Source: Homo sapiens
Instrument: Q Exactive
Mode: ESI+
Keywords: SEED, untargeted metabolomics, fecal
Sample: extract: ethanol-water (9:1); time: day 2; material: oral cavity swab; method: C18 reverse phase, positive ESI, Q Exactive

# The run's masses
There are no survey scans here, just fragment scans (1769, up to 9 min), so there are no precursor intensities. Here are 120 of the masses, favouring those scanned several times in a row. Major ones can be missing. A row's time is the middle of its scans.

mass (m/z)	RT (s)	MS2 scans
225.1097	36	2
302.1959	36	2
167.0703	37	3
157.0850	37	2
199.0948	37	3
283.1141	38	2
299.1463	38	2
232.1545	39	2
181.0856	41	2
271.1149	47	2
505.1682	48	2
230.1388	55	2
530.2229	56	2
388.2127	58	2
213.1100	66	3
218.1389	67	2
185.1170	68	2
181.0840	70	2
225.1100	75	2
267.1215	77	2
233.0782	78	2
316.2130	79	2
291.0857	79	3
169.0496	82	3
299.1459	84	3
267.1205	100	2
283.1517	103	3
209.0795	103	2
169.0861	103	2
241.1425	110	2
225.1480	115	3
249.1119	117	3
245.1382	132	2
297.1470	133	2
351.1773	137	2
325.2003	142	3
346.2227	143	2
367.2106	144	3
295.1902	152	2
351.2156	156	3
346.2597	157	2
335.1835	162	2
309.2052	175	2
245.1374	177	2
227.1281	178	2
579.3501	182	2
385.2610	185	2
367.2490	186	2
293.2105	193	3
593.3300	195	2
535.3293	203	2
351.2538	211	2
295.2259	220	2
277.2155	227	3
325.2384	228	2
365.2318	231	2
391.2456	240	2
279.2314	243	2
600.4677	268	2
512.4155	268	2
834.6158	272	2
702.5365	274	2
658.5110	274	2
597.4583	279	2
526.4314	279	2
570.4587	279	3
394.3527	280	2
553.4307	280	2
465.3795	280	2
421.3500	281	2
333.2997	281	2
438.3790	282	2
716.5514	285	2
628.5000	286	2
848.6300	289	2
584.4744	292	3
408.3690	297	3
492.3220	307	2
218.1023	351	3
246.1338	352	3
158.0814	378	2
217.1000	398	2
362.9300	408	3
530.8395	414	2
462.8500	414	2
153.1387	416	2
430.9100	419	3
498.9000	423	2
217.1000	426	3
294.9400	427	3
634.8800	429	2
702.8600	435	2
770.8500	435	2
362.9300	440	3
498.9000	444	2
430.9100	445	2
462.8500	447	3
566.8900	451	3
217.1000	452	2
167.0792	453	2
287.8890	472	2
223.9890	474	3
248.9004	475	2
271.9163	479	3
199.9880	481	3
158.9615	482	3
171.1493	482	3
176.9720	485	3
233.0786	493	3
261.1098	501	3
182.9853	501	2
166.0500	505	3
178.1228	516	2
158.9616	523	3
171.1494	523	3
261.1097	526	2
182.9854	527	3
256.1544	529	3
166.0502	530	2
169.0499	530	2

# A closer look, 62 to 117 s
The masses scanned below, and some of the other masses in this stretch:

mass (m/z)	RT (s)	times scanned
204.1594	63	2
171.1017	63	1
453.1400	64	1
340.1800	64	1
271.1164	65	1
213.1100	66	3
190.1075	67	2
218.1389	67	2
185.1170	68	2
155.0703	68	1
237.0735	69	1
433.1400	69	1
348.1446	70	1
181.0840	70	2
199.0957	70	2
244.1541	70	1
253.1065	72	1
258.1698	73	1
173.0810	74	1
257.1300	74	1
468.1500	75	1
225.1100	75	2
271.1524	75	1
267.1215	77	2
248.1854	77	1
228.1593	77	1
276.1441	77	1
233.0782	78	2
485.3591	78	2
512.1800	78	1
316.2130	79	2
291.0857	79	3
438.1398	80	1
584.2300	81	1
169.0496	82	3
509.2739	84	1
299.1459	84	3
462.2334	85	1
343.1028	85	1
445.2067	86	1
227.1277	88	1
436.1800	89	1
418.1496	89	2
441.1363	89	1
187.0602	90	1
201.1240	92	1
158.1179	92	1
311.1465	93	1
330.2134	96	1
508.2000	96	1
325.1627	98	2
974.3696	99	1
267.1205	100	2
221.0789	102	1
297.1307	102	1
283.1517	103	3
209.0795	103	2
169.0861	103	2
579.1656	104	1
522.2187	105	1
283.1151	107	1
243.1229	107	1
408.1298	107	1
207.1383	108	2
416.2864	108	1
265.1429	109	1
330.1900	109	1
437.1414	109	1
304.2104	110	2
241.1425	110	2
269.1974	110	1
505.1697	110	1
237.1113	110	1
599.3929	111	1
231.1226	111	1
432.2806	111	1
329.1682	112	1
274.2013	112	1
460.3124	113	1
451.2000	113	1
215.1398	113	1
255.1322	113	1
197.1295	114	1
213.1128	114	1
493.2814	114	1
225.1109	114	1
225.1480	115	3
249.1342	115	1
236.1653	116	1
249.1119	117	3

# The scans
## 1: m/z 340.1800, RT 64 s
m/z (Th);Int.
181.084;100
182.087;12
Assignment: Unassigned.

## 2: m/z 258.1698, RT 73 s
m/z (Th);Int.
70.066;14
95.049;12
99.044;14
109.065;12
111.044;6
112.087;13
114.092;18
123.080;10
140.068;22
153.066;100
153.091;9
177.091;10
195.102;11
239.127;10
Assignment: The ion is C13H24NO4+. This scan alone may not settle the call.

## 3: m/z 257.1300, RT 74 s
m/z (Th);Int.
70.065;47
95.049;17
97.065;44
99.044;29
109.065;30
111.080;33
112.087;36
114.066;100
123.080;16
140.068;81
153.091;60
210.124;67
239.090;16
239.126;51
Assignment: Fragments with one fitting formula: 70.065 C4H8N+.

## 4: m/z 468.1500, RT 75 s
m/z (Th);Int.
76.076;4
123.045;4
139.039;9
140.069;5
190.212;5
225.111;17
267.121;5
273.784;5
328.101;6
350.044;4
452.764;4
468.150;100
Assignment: Ion formula probably C21H26NO11+. This scan alone may not settle the call.

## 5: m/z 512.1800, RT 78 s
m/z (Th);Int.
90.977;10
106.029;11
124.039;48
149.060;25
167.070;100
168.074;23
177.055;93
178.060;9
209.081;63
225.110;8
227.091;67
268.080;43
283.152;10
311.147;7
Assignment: Likely formula C23H29NO12 ([M+H]+, ion C23H30NO12+).
Fragment ions: 268.080 = C12H14NO6+ | 227.091 = C11H15O5+ | 209.081 = C11H13O4+ | 177.055 = C10H9O3+ | 167.070 = C9H11O3+ | 149.060 = C9H9O2+ | 124.039 = C6H6NO2+ | 106.029 = C6H4NO+

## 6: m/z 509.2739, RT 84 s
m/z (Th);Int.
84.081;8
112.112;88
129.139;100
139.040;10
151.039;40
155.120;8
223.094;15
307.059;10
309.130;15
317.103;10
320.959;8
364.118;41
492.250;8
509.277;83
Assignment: Likely formula C28H36N4O5 ([M+H]+, ion C28H37N4O5+).
Fragment ions: 509.277 = C28H37N4O5+ (precursor) | 492.250 = C28H34N3O5+ loss of NH3 | 364.118 = C21H18NO5+ loss of C7H19N3 | 317.103 = C15H15N3O5+• | 309.130 = C14H19N3O5+• | 223.094 = C10H13N3O3+• | 151.039 = C8H7O3+ | 139.040 = C7H7O3+ | 129.139 = C7H17N2+ | 112.112 = C7H14N+ | 84.081 = C5H10N+

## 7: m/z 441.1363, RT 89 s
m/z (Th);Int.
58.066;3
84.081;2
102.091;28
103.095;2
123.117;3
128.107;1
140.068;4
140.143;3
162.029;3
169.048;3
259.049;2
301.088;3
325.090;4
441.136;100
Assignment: Fragments with one fitting formula: 140.143 C9H18N+, 123.117 C9H15+, 84.081 C5H10N+, 58.066 C3H8N+.

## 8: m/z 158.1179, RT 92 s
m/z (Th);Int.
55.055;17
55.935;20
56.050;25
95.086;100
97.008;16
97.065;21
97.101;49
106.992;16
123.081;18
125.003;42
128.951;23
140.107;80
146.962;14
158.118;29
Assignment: The ion is C8H16NO2+.
Fragment ions: 158.118 = C8H16NO2+ (precursor) | 140.107 = C8H14NO+ loss of H2O | 123.081 = C8H11O+ loss of H2O + NH3 | 97.101 = C7H13+ loss of CH3NO2 | 97.065 = C6H9O+ loss of C2H7NO | 95.086 = C7H11+ loss of CH5NO2 | 56.050 = C3H6N+ loss of C5H10O2 | 55.055 = C4H7+ loss of C4H9NO2

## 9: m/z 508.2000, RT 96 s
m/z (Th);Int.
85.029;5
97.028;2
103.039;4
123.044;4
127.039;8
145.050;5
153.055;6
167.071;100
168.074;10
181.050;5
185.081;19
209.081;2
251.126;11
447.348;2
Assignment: Likely formula C21H30O13 ([M+NH4]+, ion C21H34NO13+).
Fragment ions: 185.081 = C9H13O4+ | 181.050 = C9H9O4+ | 167.071 = C9H11O3+ | 153.055 = C8H9O3+ | 145.050 = C6H9O4+ | 127.039 = C6H7O3+ | 85.029 = C4H5O2+

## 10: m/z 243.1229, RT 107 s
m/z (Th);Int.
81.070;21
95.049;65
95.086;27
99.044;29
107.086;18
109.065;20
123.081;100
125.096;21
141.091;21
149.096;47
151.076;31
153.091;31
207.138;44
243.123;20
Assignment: Likely formula C12H18O5 ([M+H]+, ion C12H19O5+).
Fragment ions: 243.123 = C12H19O5+ (precursor) | 153.091 = C9H13O2+ loss of C3H6O3 | 151.076 = C9H11O2+ loss of C3H8O3 | 149.096 = C10H13O+ loss of C2H6O4 | 141.091 = C8H13O2+ loss of C4H6O3 | 125.096 = C8H13O+ loss of C4H6O4 | 123.081 = C8H11O+ loss of C4H8O4 | 109.065 = C7H9O+ loss of C5H10O4 | 107.086 = C8H11+ loss of C4H8O5 | 99.044 = C5H7O2+ loss of C7H12O3 | 95.086 = C7H11+ loss of C5H8O5 | 95.049 = C6H7O+ loss of C6H12O4 | 81.070 = C6H9+ loss of C6H10O5

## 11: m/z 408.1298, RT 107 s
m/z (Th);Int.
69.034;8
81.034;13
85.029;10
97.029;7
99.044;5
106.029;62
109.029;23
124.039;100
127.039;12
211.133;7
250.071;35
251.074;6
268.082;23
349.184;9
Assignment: Likely formula C19H21NO9 ([M+H]+, ion C19H22NO9+).
Fragment ions: 268.082 = C12H14NO6+ loss of C7H8O3 | 250.071 = C12H12NO5+ loss of C7H10O4 | 127.039 = C6H7O3+ | 124.039 = C6H6NO2+ | 109.029 = C6H5O2+ | 106.029 = C6H4NO+ | 99.044 = C5H7O2+ | 97.029 = C5H5O2+ | 85.029 = C4H5O2+ | 81.034 = C5H5O+ | 69.034 = C4H5O+
Ranked candidates for C19H21NO9 [M+H]+: COc1cc(O)ccc1OC1OC(COC(=O)c2cccnc2)C(O)C(O)C1O (in silico), p=0.10 | COc1cc(OC2OC(COC(=O)c3cccnc3)C(O)C(O)C2O)ccc1O (in silico), p=0.04 | other, p=0.86

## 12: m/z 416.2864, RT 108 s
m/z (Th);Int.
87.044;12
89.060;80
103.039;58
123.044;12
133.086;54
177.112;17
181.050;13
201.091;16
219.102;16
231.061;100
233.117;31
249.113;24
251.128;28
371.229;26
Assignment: Likely formula C18H38O9 ([M+NH4]+, ion C18H42NO9+).
Fragment ions: 371.229 = C16H35O9+ loss of C2H7N | 219.102 = C13H15O3+ | 201.091 = C13H13O2+ | 181.050 = C9H9O4+ | 177.112 = C8H17O4+ | 133.086 = C6H13O3+ | 123.044 = C7H7O2+ | 103.039 = C4H7O3+ | 89.060 = C4H9O2+ | 87.044 = C4H7O2+

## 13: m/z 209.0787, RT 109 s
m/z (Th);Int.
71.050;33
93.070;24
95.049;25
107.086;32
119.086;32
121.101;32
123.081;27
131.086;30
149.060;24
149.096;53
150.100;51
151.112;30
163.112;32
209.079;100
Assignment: Fragments with one fitting formula: 107.086 C8H11+, 93.070 C7H9+.

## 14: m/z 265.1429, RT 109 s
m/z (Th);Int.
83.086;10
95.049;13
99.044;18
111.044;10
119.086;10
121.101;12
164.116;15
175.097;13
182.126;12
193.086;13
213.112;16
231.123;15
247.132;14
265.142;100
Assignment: The ion is C15H21O4+. This scan alone may not settle the call.
Fragment ions: 265.142 = C15H21O4+ (precursor) | 247.132 = C15H19O3+ loss of H2O | 213.112 = C11H17O4+ loss of C4H4 | 193.086 = C11H13O3+ loss of C4H8O | 175.097 = C8H15O4+ loss of C7H6 | 121.101 = C9H13+ loss of C6H8O4 | 119.086 = C9H11+ loss of C6H10O4 | 111.044 = C6H7O2+ loss of C9H14O2 | 99.044 = C5H7O2+ loss of C10H14O2 | 95.049 = C6H7O+ loss of C9H14O3 | 83.086 = C6H11+ loss of C9H10O4

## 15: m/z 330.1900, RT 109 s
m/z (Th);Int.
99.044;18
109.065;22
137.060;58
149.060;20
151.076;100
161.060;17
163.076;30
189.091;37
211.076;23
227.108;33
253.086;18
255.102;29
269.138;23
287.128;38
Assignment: Likely formula C16H24O6 ([M+NH4]+, ion C16H28NO6+).
Fragment ions: 269.138 = C14H21O5+ loss of C2H7NO | 227.108 = C15H15O2+ | 163.076 = C10H11O2+ | 161.060 = C10H9O2+ | 151.076 = C9H11O2+ loss of C7H17NO4 | 149.060 = C9H9O2+ | 137.060 = C8H9O2+ loss of C8H19NO4 | 109.065 = C7H9O+ | 99.044 = C5H7O2+

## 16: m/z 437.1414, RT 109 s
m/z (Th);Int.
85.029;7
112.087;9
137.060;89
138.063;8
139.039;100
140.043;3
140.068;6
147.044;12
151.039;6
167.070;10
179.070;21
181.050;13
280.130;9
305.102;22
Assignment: Likely formula C21H24O10 ([M+H]+, ion C21H25O10+).
Fragment ions: 305.102 = C16H17O6+ loss of C5H8O4 | 181.050 = C9H9O4+ | 179.070 = C10H11O3+ | 167.070 = C9H11O3+ | 151.039 = C8H7O3+ | 147.044 = C9H7O2+ | 139.039 = C7H7O3+ | 137.060 = C8H9O2+ | 85.029 = C4H5O2+

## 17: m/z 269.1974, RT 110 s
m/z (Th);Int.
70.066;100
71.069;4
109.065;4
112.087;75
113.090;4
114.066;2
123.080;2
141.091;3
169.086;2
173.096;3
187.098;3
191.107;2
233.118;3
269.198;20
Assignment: Ion formula probably C13H25N4O2+.
Fragment ions: 269.198 = C13H25N4O2+ (precursor) | 112.087 = C5H10N3+ loss of C8H15NO2 | 109.065 = C7H9O+ loss of C6H16N4O | 70.066 = C4H8N+ loss of C9H17N3O2

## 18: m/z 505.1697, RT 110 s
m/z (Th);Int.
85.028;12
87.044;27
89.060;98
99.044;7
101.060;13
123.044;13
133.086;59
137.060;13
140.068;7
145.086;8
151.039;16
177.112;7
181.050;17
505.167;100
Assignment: [M+Na]+ of C23H30O11; a weak lead is Hovetrichoside A, COc1cc(C(CO)C(OC2OC(CO)C(O)C(O)C2O)c2ccc(O)c(OC)c2)ccc1O or something close to it. This scan alone may not settle the call.
Fragment ions: 505.167 = C23H30NaO11+ (precursor) | 181.050 = C9H9O4+ | 177.112 = C8H17O4+ | 151.039 = C8H7O3+ | 145.086 = C7H13O3+ | 137.060 = C8H9O2+ | 133.086 = C6H13O3+ | 123.044 = C7H7O2+ | 101.060 = C5H9O2+ | 99.044 = C5H7O2+ | 89.060 = C4H9O2+ | 87.044 = C4H7O2+ | 85.028 = C4H5O2+

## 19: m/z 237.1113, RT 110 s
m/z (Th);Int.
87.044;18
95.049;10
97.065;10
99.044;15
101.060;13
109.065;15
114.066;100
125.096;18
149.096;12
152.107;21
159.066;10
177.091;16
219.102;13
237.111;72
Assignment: Likely formula C13H16O4 ([M+H]+, ion C13H17O4+). This scan alone may not settle the call.
Fragment ions: 237.111 = C13H17O4+ (precursor) | 219.102 = C13H15O3+ loss of H2O | 177.091 = C11H13O2+ loss of C2H4O2 | 159.066 = C7H11O4+ loss of C6H6 | 149.096 = C10H13O+ loss of C3H4O3 | 125.096 = C8H13O+ loss of C5H4O3 | 109.065 = C7H9O+ loss of C6H8O3 | 101.060 = C5H9O2+ loss of C8H8O2 | 99.044 = C5H7O2+ loss of C8H10O2 | 97.065 = C6H9O+ loss of C7H8O3 | 95.049 = C6H7O+ loss of C7H10O3 | 87.044 = C4H7O2+ loss of C9H10O2

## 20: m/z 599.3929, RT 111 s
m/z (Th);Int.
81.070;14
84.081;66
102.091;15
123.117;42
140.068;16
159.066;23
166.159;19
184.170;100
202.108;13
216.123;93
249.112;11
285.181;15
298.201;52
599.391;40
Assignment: Ion formula probably C31H55N2O9+.
Fragment ions: 599.391 = C31H55N2O9+ (precursor) | 298.201 = C16H28NO4+ | 285.181 = C14H25N2O4+ | 249.112 = C14H17O4+ | 216.123 = C10H18NO4+ | 202.108 = C9H16NO4+ | 184.170 = C11H22NO+ | 166.159 = C11H20N+ | 159.066 = C7H11O4+ | 123.117 = C9H15+ | 102.091 = C5H12NO+ | 84.081 = C5H10N+ | 81.070 = C6H9+

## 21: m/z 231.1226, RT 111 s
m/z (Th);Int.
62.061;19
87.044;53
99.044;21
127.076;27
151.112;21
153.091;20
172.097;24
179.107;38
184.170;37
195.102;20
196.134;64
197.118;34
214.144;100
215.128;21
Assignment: Mass differences fit 2 H2O to 195.102. Fragments with one fitting formula: 87.044 C4H7O2+, 62.061 C2H8NO+.

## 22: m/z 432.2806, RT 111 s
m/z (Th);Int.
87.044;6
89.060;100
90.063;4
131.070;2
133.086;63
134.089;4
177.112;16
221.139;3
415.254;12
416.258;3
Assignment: Likely Nonaethylene glycol, OCCOCCOCCOCCOCCOCCOCCOCCOCCO (C18H38O10, [M+NH4]+).
Fragment ions: 415.254 = C18H39O10+ loss of NH3 | 177.112 = C8H17O4+ from *CCOCCOCCOCCO | 133.086 = C6H13O3+ from *CCOCCOCCO | 89.060 = C4H9O2+ from *CCOCCO | 87.044 = C4H7O2+
Ranked candidates for C18H38O10 [M+NH4]+: Nonaethylene glycol, OCCOCCOCCOCCOCCOCCOCCOCCOCCO, p=0.88 | other, p=0.12

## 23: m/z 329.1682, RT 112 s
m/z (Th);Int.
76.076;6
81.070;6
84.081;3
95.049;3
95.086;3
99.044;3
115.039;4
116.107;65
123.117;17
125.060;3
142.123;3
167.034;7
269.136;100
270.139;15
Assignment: Fragments with one fitting formula: 123.117 C9H15+, 81.070 C6H9+, 76.076 C3H10NO+.

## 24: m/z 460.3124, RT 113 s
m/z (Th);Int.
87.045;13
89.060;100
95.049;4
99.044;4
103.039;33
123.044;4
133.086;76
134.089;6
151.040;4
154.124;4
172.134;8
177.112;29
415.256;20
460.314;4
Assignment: [M+NH4]+ of C20H42O10; best candidate, uncertain: PEG-10EO, CCOCCOCCOCCOCCOCCOCCOCCOCCOCCO.
Fragment ions: 460.314 = C20H46NO10+ (precursor) | 415.256 = C18H39O10+ loss of C2H7N | 177.112 = C8H17O4+ | 172.134 = C9H18NO2+ | 133.086 = C6H13O3+ | 103.039 = C4H7O3+ | 99.044 = C5H7O2+ | 95.049 = C6H7O+ | 89.060 = C4H9O2+ | 87.045 = C4H7O2+
Ranked candidates for C20H42O10 [M+NH4]+: PEG-10EO, CCOCCOCCOCCOCCOCCOCCOCCOCCOCCO, p=0.51 | other, p=0.49

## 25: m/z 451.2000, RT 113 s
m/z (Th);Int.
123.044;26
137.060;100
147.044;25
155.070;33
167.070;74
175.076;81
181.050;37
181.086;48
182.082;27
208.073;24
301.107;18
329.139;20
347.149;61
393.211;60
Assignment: Likely formula C23H30O9 ([M+H]+, ion C23H31O9+).
Fragment ions: 347.149 = C19H23O6+ loss of C4H8O3 | 329.139 = C19H21O5+ loss of C4H10O4 | 301.107 = C17H17O5+ loss of C6H14O4 | 208.073 = C11H12O4+• | 181.086 = C10H13O3+ | 181.050 = C9H9O4+ | 175.076 = C11H11O2+ | 167.070 = C9H11O3+ | 155.070 = C8H11O3+ | 147.044 = C9H7O2+ | 137.060 = C8H9O2+ | 123.044 = C7H7O2+

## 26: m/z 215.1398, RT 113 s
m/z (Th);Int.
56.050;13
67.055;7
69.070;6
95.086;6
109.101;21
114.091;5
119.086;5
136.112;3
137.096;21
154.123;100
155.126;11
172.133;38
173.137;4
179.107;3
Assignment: Likely Dethiobiotin, CC1NC(=O)NC1CCCCCC(=O)O (C10H18N2O3, [M+H]+).
Fragment ions: 172.133 = C9H18NO2+ loss of HNCO | 154.123 = C9H16NO+ loss of CH3NO2 | 137.096 = C9H13O+ loss of CH6N2O2 | 119.086 = C9H11+ | 114.091 = C6H12NO+ loss of C4H7NO2 | 109.101 = C8H13+ loss of C2H6N2O3 | 95.086 = C7H11+ loss of C3H8N2O3 | 69.070 = C5H9+ loss of C5H10N2O3 | 67.055 = C5H7+ loss of C5H12N2O3 | 56.050 = C3H6N+ loss of C7H13NO3
Ranked candidates for C10H18N2O3 [M+H]+: Dethiobiotin, CC1NC(=O)NC1CCCCCC(=O)O, p=0.78 | other, p=0.22

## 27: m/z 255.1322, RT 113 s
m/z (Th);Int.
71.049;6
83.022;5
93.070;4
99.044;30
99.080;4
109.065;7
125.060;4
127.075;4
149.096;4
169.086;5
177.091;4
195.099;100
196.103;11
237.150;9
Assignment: Ion formula probably C12H19N2O4+. This scan alone may not settle the call. Much of the strong signal is not assigned to this ion.

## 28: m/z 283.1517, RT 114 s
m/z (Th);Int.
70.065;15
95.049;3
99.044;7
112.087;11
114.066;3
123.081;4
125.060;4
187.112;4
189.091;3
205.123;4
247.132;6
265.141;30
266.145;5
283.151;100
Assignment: Mass differences fit H2O to 265.141, 2 H2O to 247.132. Fragments with one fitting formula: 70.065 C4H8N+.

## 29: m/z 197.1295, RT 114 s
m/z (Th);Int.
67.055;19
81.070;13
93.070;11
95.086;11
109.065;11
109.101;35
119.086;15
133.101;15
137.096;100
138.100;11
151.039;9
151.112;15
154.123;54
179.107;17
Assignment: Elutes with scan 26, and together they fit one molecule, C10H18N2O3, as [M+H]+ there and [M+H-H2O]+ here. The ion is then C10H17N2O2+.
Fragment ions: 154.123 = C9H16NO+ loss of HNCO | 137.096 = C9H13O+ loss of CH4N2O | 119.086 = C9H11+ loss of CH6N2O2 | 109.101 = C8H13+ loss of C2H4N2O2 | 109.065 = C7H9O+ loss of C3H8N2O | 95.086 = C7H11+ loss of C3H6N2O2 | 93.070 = C7H9+ loss of C3H8N2O2 | 81.070 = C6H9+ loss of C4H8N2O2 | 67.055 = C5H7+ loss of C5H10N2O2

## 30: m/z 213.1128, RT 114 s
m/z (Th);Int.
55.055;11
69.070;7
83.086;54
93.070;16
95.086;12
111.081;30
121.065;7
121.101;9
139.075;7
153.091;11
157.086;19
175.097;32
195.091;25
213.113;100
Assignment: Ion formula probably C11H17O4+.
Fragment ions: 213.113 = C11H17O4+ (precursor) | 175.097 = C8H15O4+ loss of C3H2 | 157.086 = C8H13O3+ loss of C3H4O | 153.091 = C9H13O2+ loss of C2H4O2 | 139.075 = C8H11O2+ loss of C3H6O2 | 121.101 = C9H13+ loss of C2H4O4 | 121.065 = C8H9O+ loss of C3H8O3 | 111.081 = C7H11O+ loss of C4H6O3 | 95.086 = C7H11+ loss of C4H6O4 | 93.070 = C7H9+ loss of C4H8O4 | 83.086 = C6H11+ loss of C5H6O4 | 69.070 = C5H9+ loss of C6H8O4 | 55.055 = C4H7+ loss of C7H10O4

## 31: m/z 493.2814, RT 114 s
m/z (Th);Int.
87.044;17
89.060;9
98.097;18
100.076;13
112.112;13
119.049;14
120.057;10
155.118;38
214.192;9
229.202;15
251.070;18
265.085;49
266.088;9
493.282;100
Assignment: [M+H]+ of C28H36N4O4; a weak lead is O=C1C2c3cc(ccc3OC2c2ccc(O)cc2)C2CC(O)=NCCCN1CCCCNCCCN2 or something close to it.
Fragment ions: 493.282 = C28H37N4O4+ (precursor) | 265.085 = C17H13O3+ | 251.070 = C16H11O3+ | 229.202 = C11H25N4O+ | 214.192 = C11H24N3O+ | 155.118 = C8H15N2O+ | 120.057 = C8H8O+• | 119.049 = C8H7O+ | 112.112 = C7H14N+ | 100.076 = C5H10NO+ | 98.097 = C6H12N+ | 87.044 = C4H7O2+
Ranked candidates for C28H36N4O4 [M+H]+: O=C1C2c3cc(ccc3OC2c2ccc(O)cc2)C2CC(O)=NCCCN1CCCCNCCCN2, p=0.35 | O=C1CC2NCCCNCCCCN(CCCN1)C(=O)C=Cc1ccc(O)c(c1)Oc1ccc2cc1, p=0.12 | O=C1CC2NCCCNCCCCN(CCCN1)C(=O)C1c3c(cccc32)OC1c1ccc(O)cc1, p=0.11 | O=C1CC2NCCCCNCCCN(CCCN1)C(=O)C1c3cc2ccc3OC1c1ccc(O)cc1, p=0.06 | other, p=0.36

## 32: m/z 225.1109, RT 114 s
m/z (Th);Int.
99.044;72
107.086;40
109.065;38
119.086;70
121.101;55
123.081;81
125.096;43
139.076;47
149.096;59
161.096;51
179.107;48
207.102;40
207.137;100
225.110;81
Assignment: Mass differences fit CH2O2 to 179.107. Fragments with one fitting formula: 121.101 C9H13+, 119.086 C9H11+, 107.086 C8H11+.

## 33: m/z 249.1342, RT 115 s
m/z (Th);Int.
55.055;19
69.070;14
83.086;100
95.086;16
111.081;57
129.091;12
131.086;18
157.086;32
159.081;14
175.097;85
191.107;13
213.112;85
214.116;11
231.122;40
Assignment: Tentatively the lipid MG 8:1;O2 (C11H20O6, [M+H]+).
Fragment ions: 231.122 = C11H19O5+ loss of H2O | 213.112 = C11H17O4+ loss of 2 H2O | 175.097 = C8H15O4+ loss of C3H6O2 | 159.081 = C11H11O+ | 157.086 = C8H13O3+ loss of C3H8O3 | 131.086 = C10H11+ | 129.091 = C7H13O2+ loss of C4H8O4 | 111.081 = C7H11O+ loss of C4H10O5 | 95.086 = C7H11+ loss of C4H10O6 | 83.086 = C6H11+ loss of C5H10O6 | 69.070 = C5H9+ loss of C6H12O6 | 55.055 = C4H7+ loss of C7H14O6

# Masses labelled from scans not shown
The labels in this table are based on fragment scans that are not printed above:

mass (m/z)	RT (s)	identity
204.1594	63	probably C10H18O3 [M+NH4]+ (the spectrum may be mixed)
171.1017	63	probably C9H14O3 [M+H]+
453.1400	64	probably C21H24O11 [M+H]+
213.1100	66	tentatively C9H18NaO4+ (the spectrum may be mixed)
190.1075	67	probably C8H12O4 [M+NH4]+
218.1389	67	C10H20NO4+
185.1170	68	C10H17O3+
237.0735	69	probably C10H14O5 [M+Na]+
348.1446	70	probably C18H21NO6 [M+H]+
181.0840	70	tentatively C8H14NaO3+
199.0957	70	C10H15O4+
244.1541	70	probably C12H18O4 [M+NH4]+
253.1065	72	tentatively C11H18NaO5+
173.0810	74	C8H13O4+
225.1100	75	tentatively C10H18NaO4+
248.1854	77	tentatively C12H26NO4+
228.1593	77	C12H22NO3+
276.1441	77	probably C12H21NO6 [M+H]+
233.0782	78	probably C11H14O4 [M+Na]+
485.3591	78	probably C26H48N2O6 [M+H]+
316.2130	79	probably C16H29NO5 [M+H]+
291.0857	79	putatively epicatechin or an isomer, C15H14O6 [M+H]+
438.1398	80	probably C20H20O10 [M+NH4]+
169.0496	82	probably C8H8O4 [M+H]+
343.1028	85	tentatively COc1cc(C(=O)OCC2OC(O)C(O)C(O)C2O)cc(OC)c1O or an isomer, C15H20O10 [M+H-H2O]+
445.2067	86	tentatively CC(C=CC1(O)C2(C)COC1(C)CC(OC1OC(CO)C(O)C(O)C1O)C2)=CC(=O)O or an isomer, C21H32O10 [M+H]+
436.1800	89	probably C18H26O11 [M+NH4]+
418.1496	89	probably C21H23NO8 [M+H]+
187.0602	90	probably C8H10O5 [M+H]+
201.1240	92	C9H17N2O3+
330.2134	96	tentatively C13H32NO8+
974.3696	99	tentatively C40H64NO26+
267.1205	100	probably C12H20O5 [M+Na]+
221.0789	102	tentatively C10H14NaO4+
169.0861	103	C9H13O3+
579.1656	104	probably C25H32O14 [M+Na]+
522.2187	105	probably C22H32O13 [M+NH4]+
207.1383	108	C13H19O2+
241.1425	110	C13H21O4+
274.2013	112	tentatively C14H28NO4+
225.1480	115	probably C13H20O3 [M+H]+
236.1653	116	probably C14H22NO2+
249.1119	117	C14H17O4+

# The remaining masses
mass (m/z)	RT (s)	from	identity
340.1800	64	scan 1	unassigned
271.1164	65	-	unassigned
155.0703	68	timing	probably [M+H-H2O]+ of the molecule that gives 190.1075 (C8H12O4)
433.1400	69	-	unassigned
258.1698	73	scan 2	probably C13H24NO4+
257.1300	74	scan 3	unassigned
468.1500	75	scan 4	tentatively C21H26NO11+
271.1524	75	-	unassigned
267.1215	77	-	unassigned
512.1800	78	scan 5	probably C23H29NO12 [M+H]+
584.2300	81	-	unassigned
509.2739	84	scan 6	probably C28H36N4O5 [M+H]+
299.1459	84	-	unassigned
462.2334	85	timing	probably [M+NH4]+ of the molecule that gives 445.2067 (C21H32O10)
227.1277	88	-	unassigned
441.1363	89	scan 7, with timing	probably [M+Na]+ of the molecule that gives 436.1800 (C18H26O11)
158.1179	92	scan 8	C8H16NO2+
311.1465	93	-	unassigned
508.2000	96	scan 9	probably C21H30O13 [M+NH4]+
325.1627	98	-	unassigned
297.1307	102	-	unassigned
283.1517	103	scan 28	unassigned
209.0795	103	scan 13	unassigned
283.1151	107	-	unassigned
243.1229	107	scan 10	probably C12H18O5 [M+H]+
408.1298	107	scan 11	probably C19H21NO9 [M+H]+
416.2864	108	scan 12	probably C18H38O9 [M+NH4]+, in a PEG-type series, so probably a contaminant
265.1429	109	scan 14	probably C15H21O4+
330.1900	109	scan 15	probably C16H24O6 [M+NH4]+
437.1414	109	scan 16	probably C21H24O10 [M+H]+
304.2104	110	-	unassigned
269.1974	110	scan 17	tentatively C13H25N4O2+
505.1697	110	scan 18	tentatively Hovetrichoside A or an isomer, C23H30O11 [M+Na]+
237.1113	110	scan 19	probably C13H16O4 [M+H]+
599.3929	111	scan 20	tentatively C31H55N2O9+
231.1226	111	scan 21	unassigned
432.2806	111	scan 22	likely Nonaethylene glycol, C18H38O10 [M+NH4]+, usually a lab contaminant
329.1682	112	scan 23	unassigned
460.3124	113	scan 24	tentatively PEG-10EO, C20H42O10 [M+NH4]+, usually a lab contaminant
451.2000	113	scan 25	probably C23H30O9 [M+H]+
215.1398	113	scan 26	likely Dethiobiotin, C10H18N2O3 [M+H]+
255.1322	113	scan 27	tentatively C12H19N2O4+ (the spectrum may be mixed)
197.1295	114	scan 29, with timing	probably [M+H-H2O]+ of the molecule that gives 215.1398 (likely Dethiobiotin)
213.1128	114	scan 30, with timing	probably [M+H-2H2O]+ of the molecule that gives 249.1342 (tentatively MG 8:1;O2)
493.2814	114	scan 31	tentatively O=C1C2c3cc(ccc3OC2c2ccc(O)cc2)C2CC(O)=NCCCN1CCCCNCCCN2 or an isomer, C28H36N4O4 [M+H]+
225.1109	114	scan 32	unassigned
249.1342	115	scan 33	tentatively MG 8:1;O2, C11H20O6 [M+H]+

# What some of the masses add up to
- At 67 s, 2 masses probably come from one molecule, C8H12O4: 190.1075 [M+NH4]+ and 155.0703 [M+H-H2O]+.
- At 86 s, 2 masses probably come from one molecule, tentatively CC(C=CC1(O)C2(C)COC1(C)CC(OC1OC(CO)C(O)C(O)C1O)C2)=CC(=O)O or an isomer (C21H32O10): 445.2067 [M+H]+ and 462.2334 [M+NH4]+.
- At 89 s, 2 masses probably come from one molecule, C18H26O11: 436.1800 [M+NH4]+ and 441.1363 [M+Na]+.
- At 113 s, 2 masses probably come from one molecule, likely Dethiobiotin (C10H18N2O3): 215.1398 [M+H]+ and 197.1295 [M+H-H2O]+.
- At 115 s, 2 masses probably come from one molecule, tentatively MG 8:1;O2 (C11H20O6): 249.1342 [M+H]+ and 213.1128 [M+H-2H2O]+.